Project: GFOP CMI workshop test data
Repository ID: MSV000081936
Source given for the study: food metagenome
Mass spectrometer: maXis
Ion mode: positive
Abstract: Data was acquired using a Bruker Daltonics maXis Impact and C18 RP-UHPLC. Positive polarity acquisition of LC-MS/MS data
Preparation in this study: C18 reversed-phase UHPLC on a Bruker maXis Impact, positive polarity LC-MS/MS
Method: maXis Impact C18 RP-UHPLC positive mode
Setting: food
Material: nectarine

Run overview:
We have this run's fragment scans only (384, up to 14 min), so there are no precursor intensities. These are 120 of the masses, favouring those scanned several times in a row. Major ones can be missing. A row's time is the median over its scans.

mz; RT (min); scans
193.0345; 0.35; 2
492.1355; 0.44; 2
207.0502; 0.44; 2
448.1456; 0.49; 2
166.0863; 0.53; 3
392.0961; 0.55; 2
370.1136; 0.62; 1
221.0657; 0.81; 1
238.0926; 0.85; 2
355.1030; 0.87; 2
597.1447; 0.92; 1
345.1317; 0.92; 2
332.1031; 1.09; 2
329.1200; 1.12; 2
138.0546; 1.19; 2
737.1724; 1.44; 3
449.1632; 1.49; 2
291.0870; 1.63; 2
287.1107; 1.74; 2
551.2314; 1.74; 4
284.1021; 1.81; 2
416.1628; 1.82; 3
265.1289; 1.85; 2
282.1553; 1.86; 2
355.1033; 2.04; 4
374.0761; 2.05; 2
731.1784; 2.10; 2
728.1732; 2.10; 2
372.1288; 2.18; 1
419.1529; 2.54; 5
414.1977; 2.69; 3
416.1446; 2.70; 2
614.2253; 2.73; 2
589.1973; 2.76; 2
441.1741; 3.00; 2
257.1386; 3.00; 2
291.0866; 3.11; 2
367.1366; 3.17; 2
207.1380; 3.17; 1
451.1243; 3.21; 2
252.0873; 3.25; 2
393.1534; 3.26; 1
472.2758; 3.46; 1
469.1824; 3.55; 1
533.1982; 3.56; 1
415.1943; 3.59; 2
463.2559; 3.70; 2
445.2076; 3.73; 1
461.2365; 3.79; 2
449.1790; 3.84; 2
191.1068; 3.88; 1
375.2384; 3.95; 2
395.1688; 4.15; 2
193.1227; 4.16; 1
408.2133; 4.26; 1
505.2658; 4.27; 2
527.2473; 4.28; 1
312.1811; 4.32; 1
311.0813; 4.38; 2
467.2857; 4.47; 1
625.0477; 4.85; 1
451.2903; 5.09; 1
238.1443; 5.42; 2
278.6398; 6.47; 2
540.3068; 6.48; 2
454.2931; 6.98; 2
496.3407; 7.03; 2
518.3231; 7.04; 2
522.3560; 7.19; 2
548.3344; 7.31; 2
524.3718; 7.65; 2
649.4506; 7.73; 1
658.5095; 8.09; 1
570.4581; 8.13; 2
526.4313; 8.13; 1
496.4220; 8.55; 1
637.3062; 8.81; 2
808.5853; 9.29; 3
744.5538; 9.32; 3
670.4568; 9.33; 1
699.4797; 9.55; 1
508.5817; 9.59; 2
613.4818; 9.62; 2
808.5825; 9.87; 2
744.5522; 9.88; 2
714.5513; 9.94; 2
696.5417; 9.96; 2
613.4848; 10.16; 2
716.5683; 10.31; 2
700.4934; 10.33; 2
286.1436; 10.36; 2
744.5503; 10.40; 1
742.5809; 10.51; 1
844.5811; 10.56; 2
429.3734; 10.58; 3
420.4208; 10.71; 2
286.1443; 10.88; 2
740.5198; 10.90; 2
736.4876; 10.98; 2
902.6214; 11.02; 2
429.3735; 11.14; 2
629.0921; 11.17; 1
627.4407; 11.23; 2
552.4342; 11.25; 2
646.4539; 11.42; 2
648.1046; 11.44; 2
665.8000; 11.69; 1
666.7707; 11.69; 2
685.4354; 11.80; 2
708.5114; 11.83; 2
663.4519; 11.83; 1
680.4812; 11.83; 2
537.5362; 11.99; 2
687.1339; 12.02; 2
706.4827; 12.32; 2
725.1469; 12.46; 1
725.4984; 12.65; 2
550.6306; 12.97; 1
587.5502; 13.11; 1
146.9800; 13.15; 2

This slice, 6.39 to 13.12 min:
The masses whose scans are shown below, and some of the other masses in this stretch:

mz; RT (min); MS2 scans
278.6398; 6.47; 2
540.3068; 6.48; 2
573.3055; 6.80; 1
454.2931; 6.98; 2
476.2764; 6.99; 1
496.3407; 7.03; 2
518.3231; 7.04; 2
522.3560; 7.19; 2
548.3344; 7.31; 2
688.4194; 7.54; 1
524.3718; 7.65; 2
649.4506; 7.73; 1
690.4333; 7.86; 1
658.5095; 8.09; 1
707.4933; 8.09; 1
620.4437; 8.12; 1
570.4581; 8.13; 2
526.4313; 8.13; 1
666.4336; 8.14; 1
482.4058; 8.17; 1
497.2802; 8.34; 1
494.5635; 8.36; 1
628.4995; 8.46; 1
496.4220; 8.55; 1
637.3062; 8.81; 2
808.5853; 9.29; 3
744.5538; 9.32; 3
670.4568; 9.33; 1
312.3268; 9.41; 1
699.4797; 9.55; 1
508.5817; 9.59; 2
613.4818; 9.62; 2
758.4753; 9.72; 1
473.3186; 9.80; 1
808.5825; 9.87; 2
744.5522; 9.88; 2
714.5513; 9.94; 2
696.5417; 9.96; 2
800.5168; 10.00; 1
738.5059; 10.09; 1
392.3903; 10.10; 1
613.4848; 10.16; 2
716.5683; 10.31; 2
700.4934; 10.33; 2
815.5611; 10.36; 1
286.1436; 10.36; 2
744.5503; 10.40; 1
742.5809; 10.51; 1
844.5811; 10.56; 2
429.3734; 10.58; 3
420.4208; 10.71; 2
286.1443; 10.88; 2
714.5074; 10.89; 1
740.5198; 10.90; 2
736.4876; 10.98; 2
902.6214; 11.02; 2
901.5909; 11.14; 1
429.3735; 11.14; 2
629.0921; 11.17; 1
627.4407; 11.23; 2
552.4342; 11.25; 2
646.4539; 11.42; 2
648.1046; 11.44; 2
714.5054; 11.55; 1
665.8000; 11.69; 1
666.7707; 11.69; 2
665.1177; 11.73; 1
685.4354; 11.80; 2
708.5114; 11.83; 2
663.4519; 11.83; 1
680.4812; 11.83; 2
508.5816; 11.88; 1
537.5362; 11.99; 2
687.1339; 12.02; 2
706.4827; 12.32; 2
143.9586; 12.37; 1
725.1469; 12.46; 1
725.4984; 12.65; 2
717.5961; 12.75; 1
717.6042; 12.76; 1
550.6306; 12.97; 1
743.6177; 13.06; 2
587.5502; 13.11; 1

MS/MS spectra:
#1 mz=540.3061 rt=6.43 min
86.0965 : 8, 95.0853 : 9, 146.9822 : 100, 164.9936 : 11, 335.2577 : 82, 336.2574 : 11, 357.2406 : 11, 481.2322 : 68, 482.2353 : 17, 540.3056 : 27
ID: C26H48NNaO7P+; most likely C26H48NO7P as [M+Na]+. No structure assigned. Confidence 0.98. Likely class: Glycerophospholipids.
Fragment ions: 86.0965: C5H12N+ | 95.0853: C7H11+ | 146.9822: C2H5NaO4P+ | 335.2577: C21H35O3+ | 481.2322: C23H39NaO7P+ (C3H9N lost) | 540.3056: C26H48NNaO7P+ (precursor)

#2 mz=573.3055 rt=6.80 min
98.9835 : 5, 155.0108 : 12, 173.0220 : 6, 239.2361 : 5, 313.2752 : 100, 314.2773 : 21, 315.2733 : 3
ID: Ion formula C25H50O12P+; adduct and structure open. A better scan would help confirm this.

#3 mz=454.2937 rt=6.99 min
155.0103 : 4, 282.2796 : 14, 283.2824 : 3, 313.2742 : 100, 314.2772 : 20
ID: Lipid: LPE 16:0 (C21H44NO7P, [M+H]+). The spectrum gives chain length, not branching or attachment site.
Fragment ions: 282.2796: C18H36NO+ (C3H9O6P lost) | 313.2742: C19H37O3+ (C2H8NO4P lost)

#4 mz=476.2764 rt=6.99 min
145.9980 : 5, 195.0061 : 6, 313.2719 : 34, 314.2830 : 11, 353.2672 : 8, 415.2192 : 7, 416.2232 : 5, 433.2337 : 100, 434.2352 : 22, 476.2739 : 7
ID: Appears at about the same time as scan 3, and the two masses fit one molecule, C21H44NO7P, as [M+H]+ there and [M+Na]+ here. Level 3: C21H44NO7P | [M+Na]+ | LPE 16:0 or isomer.
Fragment ions: 145.9980: C2H6NNaO3P+ | 313.2719: C19H37O3+ (C2H7NNaO4P lost) | 353.2672: C19H38NaO4+ (C2H6NO3P lost) | 415.2192: C19H37NaO6P+ (C2H7NO lost) | 433.2337: C19H39NaO7P+ (C2H5N lost) | 476.2739: C21H44NNaO7P+ (precursor)

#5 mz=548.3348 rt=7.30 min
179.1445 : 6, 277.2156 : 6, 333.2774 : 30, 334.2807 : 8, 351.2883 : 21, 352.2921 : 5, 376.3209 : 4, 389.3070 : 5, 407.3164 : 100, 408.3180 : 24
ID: Ion formula C27H51NO8P+; adduct and structure open. Confidence 0.99. Likely class: Glycerophospholipids.
Fragment ions: 277.2156: C18H29O2+ | 333.2774: C22H37O2+ | 351.2883: C22H39O3+ (C5H12NO5P lost) | 376.3209: C24H42NO2+ (C3H9O6P lost) | 407.3164: C25H43O4+ (C2H8NO4P lost)

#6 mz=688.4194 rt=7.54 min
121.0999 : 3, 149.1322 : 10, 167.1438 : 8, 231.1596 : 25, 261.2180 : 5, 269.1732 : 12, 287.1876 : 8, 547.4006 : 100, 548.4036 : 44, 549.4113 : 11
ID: Ion formula C35H63NO10P+; adduct and structure open. Confidence 0.94. Likely class: Glycerophospholipids.
Fragment ions: 149.1322: C11H17+ | 231.1596: C12H23O4+ | 269.1732: C15H25O4+ | 547.4006: C33H55O6+ (C2H8NO4P lost) | 549.4113: C33H57O6+ (C2H6NO4P lost)

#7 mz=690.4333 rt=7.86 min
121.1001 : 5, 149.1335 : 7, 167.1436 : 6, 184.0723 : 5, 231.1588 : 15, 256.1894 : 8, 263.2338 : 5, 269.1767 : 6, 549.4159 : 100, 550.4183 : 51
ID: Ion formula C35H65NO10P+; adduct and structure open. Confidence 0.97. Likely class: Glycerophospholipids.
Fragment ions: 121.1001: C9H13+ | 167.1436: C11H19O+ | 184.0723: C5H15NO4P+ | 231.1588: C12H23O4+ | 256.1894: C14H26NO3+ | 549.4159: C33H57O6+ (C2H8NO4P lost)

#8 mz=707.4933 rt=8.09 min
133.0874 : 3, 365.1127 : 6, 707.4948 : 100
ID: Ion formula C35H72NaO12+; adduct and structure open. This ion alone may not settle the call.

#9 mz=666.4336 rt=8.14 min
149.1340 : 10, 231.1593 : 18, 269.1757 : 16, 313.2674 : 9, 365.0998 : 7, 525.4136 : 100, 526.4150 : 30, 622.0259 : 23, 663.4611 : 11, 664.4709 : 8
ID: Ion formula C33H65NO10P+; adduct and structure open. Confidence 0.99. Likely class: Glycerophospholipids.
Fragment ions: 231.1593: C12H23O4+ | 269.1757: C15H25O4+ | 525.4136: C31H57O6+ (C2H8NO4P lost)

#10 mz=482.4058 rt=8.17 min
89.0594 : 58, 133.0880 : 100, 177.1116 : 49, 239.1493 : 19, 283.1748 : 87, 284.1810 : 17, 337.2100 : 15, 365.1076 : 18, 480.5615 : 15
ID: Ion formula C25H56NO7+; adduct and structure open. Confidence 0.93.
Fragment ions: 239.1493: C10H23O6+ | 283.1748: C12H27O7+ (C13H29N lost)

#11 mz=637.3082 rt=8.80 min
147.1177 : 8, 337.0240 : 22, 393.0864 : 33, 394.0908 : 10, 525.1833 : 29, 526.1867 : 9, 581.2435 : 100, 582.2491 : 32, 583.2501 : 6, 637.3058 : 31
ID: Best ion formula, uncertain: C33H51O8P2+. Confidence 0.58.
Fragment ions: 393.0864: C15H23O8P2+ | 581.2435: C29H43O8P2+ (C4H8 lost) | 637.3058: C33H51O8P2+ (precursor)
Ranked candidates for C33H50O8P2 [M+H]+: CC(C)(C)c1ccc(OP2(=O)OCC3(CO2)COP(=O)(Oc2ccc(C(C)(C)C)cc2C(C)(C)C)OC3)c(C(C)(C)C)c1 (0.47) | none of these (0.53)

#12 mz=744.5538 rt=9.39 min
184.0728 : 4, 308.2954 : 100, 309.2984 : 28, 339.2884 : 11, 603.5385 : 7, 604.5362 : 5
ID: C41H79NO8P+; most likely C41H78NO8P as [M+H]+. No structure assigned. Confidence 0.95. Likely class: Glycerophospholipids.
Fragment ions: 184.0728: C5H15NO4P+ | 308.2954: C20H38NO+ | 339.2884: C21H39O3+

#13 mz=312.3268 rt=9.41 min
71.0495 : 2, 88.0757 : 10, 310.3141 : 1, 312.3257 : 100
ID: Ion formula C20H42NO+; adduct and structure open. Confidence 0.98.
Fragment ions: 71.0495: C4H7O+ | 88.0757: C4H10NO+ | 312.3257: C20H42NO+ (precursor)

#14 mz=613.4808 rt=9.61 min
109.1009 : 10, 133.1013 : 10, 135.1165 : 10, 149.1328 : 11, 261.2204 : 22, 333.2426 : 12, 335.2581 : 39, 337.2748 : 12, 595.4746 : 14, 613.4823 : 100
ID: C39H65O5+; most likely C39H64O5 as [M+H]+. No structure assigned. Confidence 0.97.
Fragment ions: 109.1009: C8H13+ | 133.1013: C10H13+ | 135.1165: C10H15+ | 149.1328: C11H17+ | 261.2204: C18H29O+ | 333.2426: C21H33O3+ | 335.2581: C21H35O3+ | 337.2748: C21H37O3+ | 613.4823: C39H65O5+ (precursor)

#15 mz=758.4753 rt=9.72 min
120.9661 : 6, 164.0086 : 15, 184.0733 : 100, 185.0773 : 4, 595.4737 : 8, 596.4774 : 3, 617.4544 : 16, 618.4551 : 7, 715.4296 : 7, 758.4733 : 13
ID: Best ion formula, uncertain: C41H70NNaO8P+. Confidence 0.83. Likely class: Glycerophospholipids.
Fragment ions: 164.0086: C2H8NNaO4P+ | 595.4737: C39H63O4+ (C2H7NNaO4P lost) | 715.4296: C39H65NaO8P+ (C2H5N lost) | 758.4733: C41H70NNaO8P+ (precursor)

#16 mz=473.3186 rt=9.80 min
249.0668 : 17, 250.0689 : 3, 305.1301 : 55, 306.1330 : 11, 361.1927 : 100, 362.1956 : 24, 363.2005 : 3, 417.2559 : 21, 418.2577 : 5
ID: C29H46O3P+; most likely C29H45O3P as [M+H]+. No structure assigned. Confidence 0.94. Likely class: Benzene and substituted derivatives.
Fragment ions: 249.0668: C13H14O3P+ | 305.1301: C17H22O3P+ (C12H24 lost) | 361.1927: C21H30O3P+ (C8H16 lost) | 417.2559: C25H38O3P+ (C4H8 lost)
Ranked candidates for C29H45O3P [M+H]+: CC(C)(C)c1ccc(OP(C)(=O)Oc2ccc(C(C)(C)C)cc2C(C)(C)C)c(C(C)(C)C)c1 (0.25) | bis(2,4-ditert-butylphenyl) methyl phosphite, COP(Oc1ccc(C(C)(C)C)cc1C(C)(C)C)Oc1ccc(C(C)(C)C)cc1C(C)(C)C (0.14) | Cc1cc(C(C)(C)C)c(OP(O)Oc2ccc(C(C)(C)C)cc2C(C)(C)C)c(C(C)(C)C)c1 (0.11) | none of these (0.50)

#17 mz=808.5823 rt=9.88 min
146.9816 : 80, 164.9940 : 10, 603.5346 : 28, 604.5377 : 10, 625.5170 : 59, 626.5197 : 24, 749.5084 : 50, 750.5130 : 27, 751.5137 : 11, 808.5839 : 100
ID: Ion formula C44H84NNaO8P+; adduct and structure open. Confidence 0.95. Likely class: Glycerophospholipids.
Fragment ions: 146.9816: C2H5NaO4P+ | 603.5346: C39H71O4+ | 749.5084: C41H75NaO8P+ (C3H9N lost) | 750.5130: C41H76NaO8P+• | 808.5839: C44H84NNaO8P+ (precursor)

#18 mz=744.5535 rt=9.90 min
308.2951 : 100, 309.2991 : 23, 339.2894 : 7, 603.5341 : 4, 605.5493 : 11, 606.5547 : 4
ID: C41H79NO8P+; most likely C41H78NO8P as [M+H]+. No structure assigned. Confidence 0.76. Likely class: Glycerophospholipids.
Fragment ions: 308.2951: C20H38NO+ | 339.2894: C21H39O3+ | 603.5341: C39H71O4+ (C2H8NO4P lost) | 605.5493: C39H73O4+ (C2H6NO4P lost)

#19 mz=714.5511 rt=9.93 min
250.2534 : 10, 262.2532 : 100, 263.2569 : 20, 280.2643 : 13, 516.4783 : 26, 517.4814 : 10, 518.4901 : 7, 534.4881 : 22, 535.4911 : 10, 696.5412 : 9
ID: A weak lead: HexCer 34:2;O3, C40H75NO9, [M+H]+. Confidence 0.53.
Fragment ions: 250.2534: C17H32N+ | 262.2532: C18H32N+ | 280.2643: C18H34NO+ | 516.4783: C34H62NO2+ (C6H14O7 lost) | 518.4901: C34H64NO2+ (C6H12O7 lost) | 534.4881: C34H64NO3+ (C6H12O6 lost) | 696.5412: C40H74NO8+ (H2O lost)

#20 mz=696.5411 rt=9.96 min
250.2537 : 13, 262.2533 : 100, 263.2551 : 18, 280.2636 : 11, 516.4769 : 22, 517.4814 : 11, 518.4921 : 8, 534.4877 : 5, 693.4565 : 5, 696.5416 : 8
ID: Elutes with scan 19, and the two masses fit one molecule, C40H75NO9, as [M+H]+ there and [M+H-H2O]+ here. That would make the ion C40H74NO8+.
Fragment ions: 250.2537: C17H32N+ | 262.2533: C18H32N+ | 280.2636: C18H34NO+ | 516.4769: C34H62NO2+ (C6H12O6 lost) | 517.4814: C31H65O5+ (C9H9NO3 lost) | 518.4921: C34H64NO2+ (C6H10O6 lost) | 534.4877: C34H64NO3+ (C6H10O5 lost) | 696.5416: C40H74NO8+ (precursor)

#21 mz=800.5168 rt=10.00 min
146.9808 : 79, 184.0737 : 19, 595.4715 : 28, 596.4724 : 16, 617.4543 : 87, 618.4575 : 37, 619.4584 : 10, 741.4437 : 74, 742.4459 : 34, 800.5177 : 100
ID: C44H76NNaO8P+; most likely C44H76NO8P as [M+Na]+. No structure assigned. Confidence 0.97. Likely class: Glycerophospholipids.
Fragment ions: 146.9808: C2H5NaO4P+ | 741.4437: C41H67NaO8P+ (C3H9N lost) | 800.5177: C44H76NNaO8P+ (precursor)

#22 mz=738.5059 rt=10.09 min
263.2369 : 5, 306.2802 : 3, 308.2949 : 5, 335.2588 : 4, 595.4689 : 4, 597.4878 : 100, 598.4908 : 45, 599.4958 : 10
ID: Level 3: PE 36:5 | C41H72NO8P | [M+H]+.
Fragment ions: 263.2369: C18H31O+ | 308.2949: C20H38NO+ | 597.4878: C39H65O4+ (C2H8NO4P lost)

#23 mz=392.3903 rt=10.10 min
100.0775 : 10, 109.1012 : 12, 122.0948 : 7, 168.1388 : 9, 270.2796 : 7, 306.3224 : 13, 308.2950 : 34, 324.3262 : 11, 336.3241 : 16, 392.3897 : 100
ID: Precursor loses C5H8 to 324.3262. Fragments with one fitting formula: 168.1388 C10H18NO+, 109.1012 C8H13+.

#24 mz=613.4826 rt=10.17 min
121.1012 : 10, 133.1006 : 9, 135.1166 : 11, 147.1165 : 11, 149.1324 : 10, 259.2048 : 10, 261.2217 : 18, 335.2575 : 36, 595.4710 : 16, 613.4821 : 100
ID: C39H65O5+; most likely C39H64O5 as [M+H]+. No structure assigned. Confidence 0.95.
Fragment ions: 121.1012: C9H13+ | 133.1006: C10H13+ | 135.1166: C10H15+ | 147.1165: C11H15+ | 149.1324: C11H17+ | 259.2048: C18H27O+ | 261.2217: C18H29O+ | 335.2575: C21H35O3+ | 595.4710: C39H63O4+ (H2O lost) | 613.4821: C39H65O5+ (precursor)

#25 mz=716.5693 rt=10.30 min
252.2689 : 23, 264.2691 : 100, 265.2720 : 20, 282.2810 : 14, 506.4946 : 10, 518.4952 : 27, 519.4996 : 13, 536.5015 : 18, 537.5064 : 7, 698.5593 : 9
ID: A weak lead: HexCer 34:1;O3, C40H77NO9, [M+H]+. A better scan would help confirm this. Confidence 0.68.
Fragment ions: 252.2689: C17H34N+ | 264.2691: C18H34N+ | 506.4946: C33H64NO2+ | 536.5015: C34H66NO3+ (C6H12O6 lost)

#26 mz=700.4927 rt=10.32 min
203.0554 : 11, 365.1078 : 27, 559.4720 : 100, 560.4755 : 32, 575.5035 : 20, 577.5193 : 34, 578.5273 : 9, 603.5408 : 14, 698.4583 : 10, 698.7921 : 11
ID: Fragments are those of a phosphatidylethanolamine. Mass fits PE 33:3, C38H70NO8P, as [M+H]+. Only the total of carbons and double bonds is known.
Fragment ions: 559.4720: C36H63O4+ (C2H8NO4P lost) | 575.5035: C37H67O4+ (CH4NO4P lost) | 577.5193: C37H69O4+ (CH2NO4P lost)

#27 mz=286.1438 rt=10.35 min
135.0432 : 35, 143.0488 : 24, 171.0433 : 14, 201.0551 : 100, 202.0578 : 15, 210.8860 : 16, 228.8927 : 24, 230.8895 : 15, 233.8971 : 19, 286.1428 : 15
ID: Ion formula C17H20NO3+; adduct and structure open. Confidence 1.00. Likely class: Benzodioxoles.
Fragment ions: 135.0432: C8H7O2+ (C9H13NO lost) | 143.0488: C10H7O+ (C7H13NO2 lost) | 171.0433: C11H7O2+ (C6H13NO lost) | 201.0551: C12H9O3+ (C5H11N lost) | 286.1428: C17H20NO3+ (precursor)

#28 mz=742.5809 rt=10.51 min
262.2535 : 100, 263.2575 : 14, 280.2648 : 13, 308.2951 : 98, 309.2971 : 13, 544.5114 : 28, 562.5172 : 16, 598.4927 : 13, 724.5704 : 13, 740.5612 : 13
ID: A weak lead: HexCer 36:2;O3, C42H79NO9, [M+H]+. Confidence 0.62.
Fragment ions: 262.2535: C18H32N+ | 308.2951: C20H38NO+ | 562.5172: C36H68NO3+ (C6H12O6 lost) | 598.4927: C39H66O4+• | 724.5704: C42H78NO8+ (H2O lost)

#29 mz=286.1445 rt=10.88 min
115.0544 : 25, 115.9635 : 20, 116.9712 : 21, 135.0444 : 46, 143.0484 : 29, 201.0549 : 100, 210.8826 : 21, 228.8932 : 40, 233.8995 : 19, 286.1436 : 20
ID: Ion formula C17H20NO3+; adduct and structure open. Confidence 1.00. Likely class: Benzodioxoles.
Fragment ions: 115.0544: C9H7+ (C8H13NO3 lost) | 135.0444: C8H7O2+ (C9H13NO lost) | 143.0484: C10H7O+ (C7H13NO2 lost) | 201.0549: C12H9O3+ (C5H11N lost) | 286.1436: C17H20NO3+ (precursor)

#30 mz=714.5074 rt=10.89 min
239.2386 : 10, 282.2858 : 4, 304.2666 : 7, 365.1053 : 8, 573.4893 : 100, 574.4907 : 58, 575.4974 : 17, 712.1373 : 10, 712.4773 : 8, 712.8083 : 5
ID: Fragments are those of a phosphatidylethanolamine. Mass fits PE 34:3, C39H72NO8P, as [M+H]+. Sum composition; the individual chains are not resolved.
Fragment ions: 573.4893: C37H65O4+ (C2H8NO4P lost)

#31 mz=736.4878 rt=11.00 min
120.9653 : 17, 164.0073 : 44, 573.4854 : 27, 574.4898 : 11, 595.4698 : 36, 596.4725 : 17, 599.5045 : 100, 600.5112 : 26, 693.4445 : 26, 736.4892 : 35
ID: C39H72NNaO8P+; most likely C39H72NO8P as [M+Na]+. No structure assigned. Confidence 0.97.
Fragment ions: 164.0073: C2H8NNaO4P+ | 693.4445: C37H67NaO8P+ (C2H5N lost) | 736.4892: C39H72NNaO8P+ (precursor)

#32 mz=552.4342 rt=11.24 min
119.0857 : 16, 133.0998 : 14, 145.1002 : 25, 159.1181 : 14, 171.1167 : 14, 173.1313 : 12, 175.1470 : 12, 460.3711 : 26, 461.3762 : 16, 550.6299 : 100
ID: Fragments with one fitting formula: 173.1313 C13H17+, 171.1167 C13H15+, 145.1002 C11H13+, 119.0857 C9H11+.

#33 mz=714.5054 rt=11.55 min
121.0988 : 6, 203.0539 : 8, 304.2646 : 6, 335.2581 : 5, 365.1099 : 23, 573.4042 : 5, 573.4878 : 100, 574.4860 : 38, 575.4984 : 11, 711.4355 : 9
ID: Lipid: PE 34:3 (C39H72NO8P, [M+H]+).
Fragment ions: 335.2581: C21H35O3+ | 573.4878: C37H65O4+ (C2H8NO4P lost)

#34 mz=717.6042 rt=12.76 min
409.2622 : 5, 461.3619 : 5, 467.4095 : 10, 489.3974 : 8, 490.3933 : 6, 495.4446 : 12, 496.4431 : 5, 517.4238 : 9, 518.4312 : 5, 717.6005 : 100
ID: Best ion formula, uncertain: C43H82NaO6+.

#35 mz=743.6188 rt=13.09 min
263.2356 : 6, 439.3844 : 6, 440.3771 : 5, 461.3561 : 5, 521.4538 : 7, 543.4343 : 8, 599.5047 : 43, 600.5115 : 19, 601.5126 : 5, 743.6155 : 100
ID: Best ion formula, uncertain: C47H83O6+.
Fragment ions: 263.2356: C18H31O+ | 521.4538: C33H61O4+ | 599.5047: C39H67O4+ (C8H16O2 lost) | 600.5115: C39H68O4+• | 743.6155: C47H83O6+ (precursor)

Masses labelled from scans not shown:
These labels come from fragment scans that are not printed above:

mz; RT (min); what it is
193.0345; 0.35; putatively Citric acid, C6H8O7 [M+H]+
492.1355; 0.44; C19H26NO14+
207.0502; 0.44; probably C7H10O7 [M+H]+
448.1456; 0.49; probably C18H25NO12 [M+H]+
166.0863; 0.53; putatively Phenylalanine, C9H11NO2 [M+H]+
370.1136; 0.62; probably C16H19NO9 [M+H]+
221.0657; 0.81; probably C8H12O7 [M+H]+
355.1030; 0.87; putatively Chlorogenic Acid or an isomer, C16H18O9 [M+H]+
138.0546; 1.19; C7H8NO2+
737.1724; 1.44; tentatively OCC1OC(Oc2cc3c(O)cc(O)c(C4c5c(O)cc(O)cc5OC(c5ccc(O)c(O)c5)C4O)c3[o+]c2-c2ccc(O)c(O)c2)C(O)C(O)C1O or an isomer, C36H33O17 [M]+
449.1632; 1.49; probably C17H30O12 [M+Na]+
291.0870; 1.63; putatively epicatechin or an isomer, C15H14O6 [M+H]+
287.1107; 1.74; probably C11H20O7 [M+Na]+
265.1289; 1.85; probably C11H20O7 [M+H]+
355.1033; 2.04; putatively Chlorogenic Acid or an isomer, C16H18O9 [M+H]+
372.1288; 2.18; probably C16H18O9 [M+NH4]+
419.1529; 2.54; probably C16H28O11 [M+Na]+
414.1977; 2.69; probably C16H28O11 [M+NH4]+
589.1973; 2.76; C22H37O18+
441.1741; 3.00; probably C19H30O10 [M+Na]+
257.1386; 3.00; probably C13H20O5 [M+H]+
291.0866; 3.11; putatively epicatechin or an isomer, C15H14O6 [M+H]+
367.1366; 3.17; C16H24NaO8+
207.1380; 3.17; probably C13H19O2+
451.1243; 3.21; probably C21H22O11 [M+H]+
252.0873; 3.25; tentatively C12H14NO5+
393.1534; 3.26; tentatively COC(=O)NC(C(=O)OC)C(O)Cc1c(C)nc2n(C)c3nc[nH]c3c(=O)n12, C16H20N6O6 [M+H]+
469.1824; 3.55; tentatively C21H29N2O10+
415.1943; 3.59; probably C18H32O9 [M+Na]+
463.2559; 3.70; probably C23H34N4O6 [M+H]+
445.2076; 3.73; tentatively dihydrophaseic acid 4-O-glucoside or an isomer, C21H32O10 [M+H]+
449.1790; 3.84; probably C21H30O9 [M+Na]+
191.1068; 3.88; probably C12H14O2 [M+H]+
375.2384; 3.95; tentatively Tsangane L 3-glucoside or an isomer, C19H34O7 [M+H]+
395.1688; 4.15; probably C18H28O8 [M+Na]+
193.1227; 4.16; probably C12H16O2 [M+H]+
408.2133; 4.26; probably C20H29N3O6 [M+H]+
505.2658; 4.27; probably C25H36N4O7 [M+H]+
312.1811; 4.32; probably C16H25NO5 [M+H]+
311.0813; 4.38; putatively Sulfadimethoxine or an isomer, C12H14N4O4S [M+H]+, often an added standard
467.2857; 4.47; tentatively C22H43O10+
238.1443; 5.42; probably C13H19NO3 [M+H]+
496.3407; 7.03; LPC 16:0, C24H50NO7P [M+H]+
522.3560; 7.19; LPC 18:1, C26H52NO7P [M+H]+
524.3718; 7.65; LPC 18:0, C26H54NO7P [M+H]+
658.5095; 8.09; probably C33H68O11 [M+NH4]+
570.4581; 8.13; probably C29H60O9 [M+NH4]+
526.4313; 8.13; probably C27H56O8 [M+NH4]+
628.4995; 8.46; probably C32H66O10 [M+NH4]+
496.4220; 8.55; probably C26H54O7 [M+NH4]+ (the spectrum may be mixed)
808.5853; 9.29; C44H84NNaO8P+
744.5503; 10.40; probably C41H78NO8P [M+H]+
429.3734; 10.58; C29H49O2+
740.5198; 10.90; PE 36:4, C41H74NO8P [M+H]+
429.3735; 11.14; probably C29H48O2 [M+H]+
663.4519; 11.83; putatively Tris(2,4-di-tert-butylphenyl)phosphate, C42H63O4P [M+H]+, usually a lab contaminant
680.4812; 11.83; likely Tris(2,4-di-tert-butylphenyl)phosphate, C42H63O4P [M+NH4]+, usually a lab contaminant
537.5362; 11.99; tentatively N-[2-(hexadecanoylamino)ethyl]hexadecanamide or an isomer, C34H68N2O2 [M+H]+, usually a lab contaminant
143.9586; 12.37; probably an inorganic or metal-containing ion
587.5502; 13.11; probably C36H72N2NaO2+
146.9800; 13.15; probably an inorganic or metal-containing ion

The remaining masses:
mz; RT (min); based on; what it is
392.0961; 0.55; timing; probably [M+Na]+ of the molecule that gives 370.1136 (C16H19NO9)
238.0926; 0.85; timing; probably [M+NH4]+ of the molecule that gives 221.0657 (C8H12O7)
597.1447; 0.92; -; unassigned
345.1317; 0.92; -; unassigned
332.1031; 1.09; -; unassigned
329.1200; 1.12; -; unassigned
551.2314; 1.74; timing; probably [2M+Na]+ of the molecule that gives 287.1107 (C11H20O7)
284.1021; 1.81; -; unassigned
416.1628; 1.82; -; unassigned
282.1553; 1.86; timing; probably [M+NH4]+ of the molecule that gives 265.1289 (C11H20O7)
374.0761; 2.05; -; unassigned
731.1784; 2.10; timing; probably [2M+Na]+ of the molecule that gives 372.1288 (C16H18O9)
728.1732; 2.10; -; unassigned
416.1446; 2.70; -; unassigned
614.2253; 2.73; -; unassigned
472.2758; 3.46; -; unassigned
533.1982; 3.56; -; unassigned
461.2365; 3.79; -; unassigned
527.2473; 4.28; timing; probably [M+Na]+ of the molecule that gives 505.2658 (C25H36N4O7)
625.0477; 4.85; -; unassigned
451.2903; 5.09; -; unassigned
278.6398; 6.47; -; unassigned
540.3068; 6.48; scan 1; probably C26H48NO7P [M+Na]+
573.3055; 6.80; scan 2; probably C25H50O12P+
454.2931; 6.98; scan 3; LPE 16:0, C21H44NO7P [M+H]+
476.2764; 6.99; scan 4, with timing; probably [M+Na]+ of the molecule that gives 454.2931 (LPE 16:0)
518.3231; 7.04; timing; probably [M+Na]+ of the molecule that gives 496.3407 (LPC 16:0)
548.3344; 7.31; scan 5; C27H51NO8P+
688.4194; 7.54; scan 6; C35H63NO10P+
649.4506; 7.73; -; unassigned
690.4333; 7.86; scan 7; C35H65NO10P+
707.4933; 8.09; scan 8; probably C35H72NaO12+
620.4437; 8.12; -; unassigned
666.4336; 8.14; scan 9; C33H65NO10P+
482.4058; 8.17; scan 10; C25H56NO7+
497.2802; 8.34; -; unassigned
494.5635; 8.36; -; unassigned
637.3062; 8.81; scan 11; tentatively C33H51O8P2+
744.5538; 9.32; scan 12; probably C41H78NO8P [M+H]+
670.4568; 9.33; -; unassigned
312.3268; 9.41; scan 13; C20H42NO+
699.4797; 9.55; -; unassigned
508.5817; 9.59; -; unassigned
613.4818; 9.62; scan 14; probably C39H64O5 [M+H]+
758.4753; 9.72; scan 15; tentatively C41H70NNaO8P+
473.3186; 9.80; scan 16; probably C29H45O3P [M+H]+
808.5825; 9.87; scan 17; C44H84NNaO8P+
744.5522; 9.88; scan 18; probably C41H78NO8P [M+H]+
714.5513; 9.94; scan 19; tentatively HexCer 34:2;O3, C40H75NO9 [M+H]+
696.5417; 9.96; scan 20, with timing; probably [M+H-H2O]+ of the molecule that gives 714.5513 (tentatively HexCer 34:2;O3)
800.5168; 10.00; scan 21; probably C44H76NO8P [M+Na]+
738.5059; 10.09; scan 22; PE 36:5, C41H72NO8P [M+H]+
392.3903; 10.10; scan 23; unassigned
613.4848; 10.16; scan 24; probably C39H64O5 [M+H]+
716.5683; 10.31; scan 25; tentatively HexCer 34:1;O3, C40H77NO9 [M+H]+
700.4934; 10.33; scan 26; PE 33:3, C38H70NO8P [M+H]+
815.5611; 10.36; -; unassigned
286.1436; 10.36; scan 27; C17H20NO3+
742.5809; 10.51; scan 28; tentatively HexCer 36:2;O3, C42H79NO9 [M+H]+
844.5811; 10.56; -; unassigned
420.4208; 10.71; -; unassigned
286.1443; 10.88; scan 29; C17H20NO3+
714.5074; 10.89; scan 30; PE 34:3, C39H72NO8P [M+H]+
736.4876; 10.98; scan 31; probably C39H72NO8P [M+Na]+
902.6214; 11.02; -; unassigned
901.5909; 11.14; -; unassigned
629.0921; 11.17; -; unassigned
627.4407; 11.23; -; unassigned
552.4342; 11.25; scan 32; unassigned
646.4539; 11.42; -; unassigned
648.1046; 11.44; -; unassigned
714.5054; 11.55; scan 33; PE 34:3, C39H72NO8P [M+H]+
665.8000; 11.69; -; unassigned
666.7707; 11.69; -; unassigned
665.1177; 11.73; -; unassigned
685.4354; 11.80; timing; probably [M+Na]+ of the molecule that gives 663.4519 (putatively Tris(2,4-di-tert-butylphenyl)phosphate), usually a lab contaminant
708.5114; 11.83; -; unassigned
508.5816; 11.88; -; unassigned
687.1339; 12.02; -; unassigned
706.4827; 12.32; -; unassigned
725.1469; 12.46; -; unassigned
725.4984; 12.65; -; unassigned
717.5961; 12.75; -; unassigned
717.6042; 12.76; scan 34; tentatively C43H82NaO6+
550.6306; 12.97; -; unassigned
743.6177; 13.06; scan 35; tentatively C47H83O6+

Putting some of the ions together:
- At 0.62 min, 2 masses probably come from one molecule, C16H19NO9: 370.1136 [M+H]+ and 392.0961 [M+Na]+.
- At 0.81 min, 2 masses probably come from one molecule, C8H12O7: 221.0657 [M+H]+ and 238.0926 [M+NH4]+.
- At 1.74 min, 2 masses probably come from one molecule, C11H20O7: 287.1107 [M+Na]+ and 551.2314 [2M+Na]+.
- At 1.85 min, 2 masses probably come from one molecule, C11H20O7: 265.1289 [M+H]+ and 282.1553 [M+NH4]+.
- At 2.18 min, 2 masses probably come from one molecule, C16H18O9: 372.1288 [M+NH4]+ and 731.1784 [2M+Na]+.
- At 4.27 min, 2 masses probably come from one molecule, C25H36N4O7: 505.2658 [M+H]+ and 527.2473 [M+Na]+.
- At 6.98 min, 2 masses probably come from one molecule, LPE 16:0 (C21H44NO7P): 454.2931 [M+H]+ and 476.2764 [M+Na]+.
- At 7.03 min, 2 masses probably come from one molecule, LPC 16:0 (C24H50NO7P): 496.3407 [M+H]+ and 518.3231 [M+Na]+.
- At 9.94 min, 2 masses probably come from one molecule, tentatively HexCer 34:2;O3 (C40H75NO9): 714.5513 [M+H]+ and 696.5417 [M+H-H2O]+.
- At 11.83 min, 2 masses probably come from one molecule, putatively Tris(2,4-di-tert-butylphenyl)phosphate (C42H63O4P), usually a lab contaminant: 663.4519 [M+H]+ and 685.4354 [M+Na]+.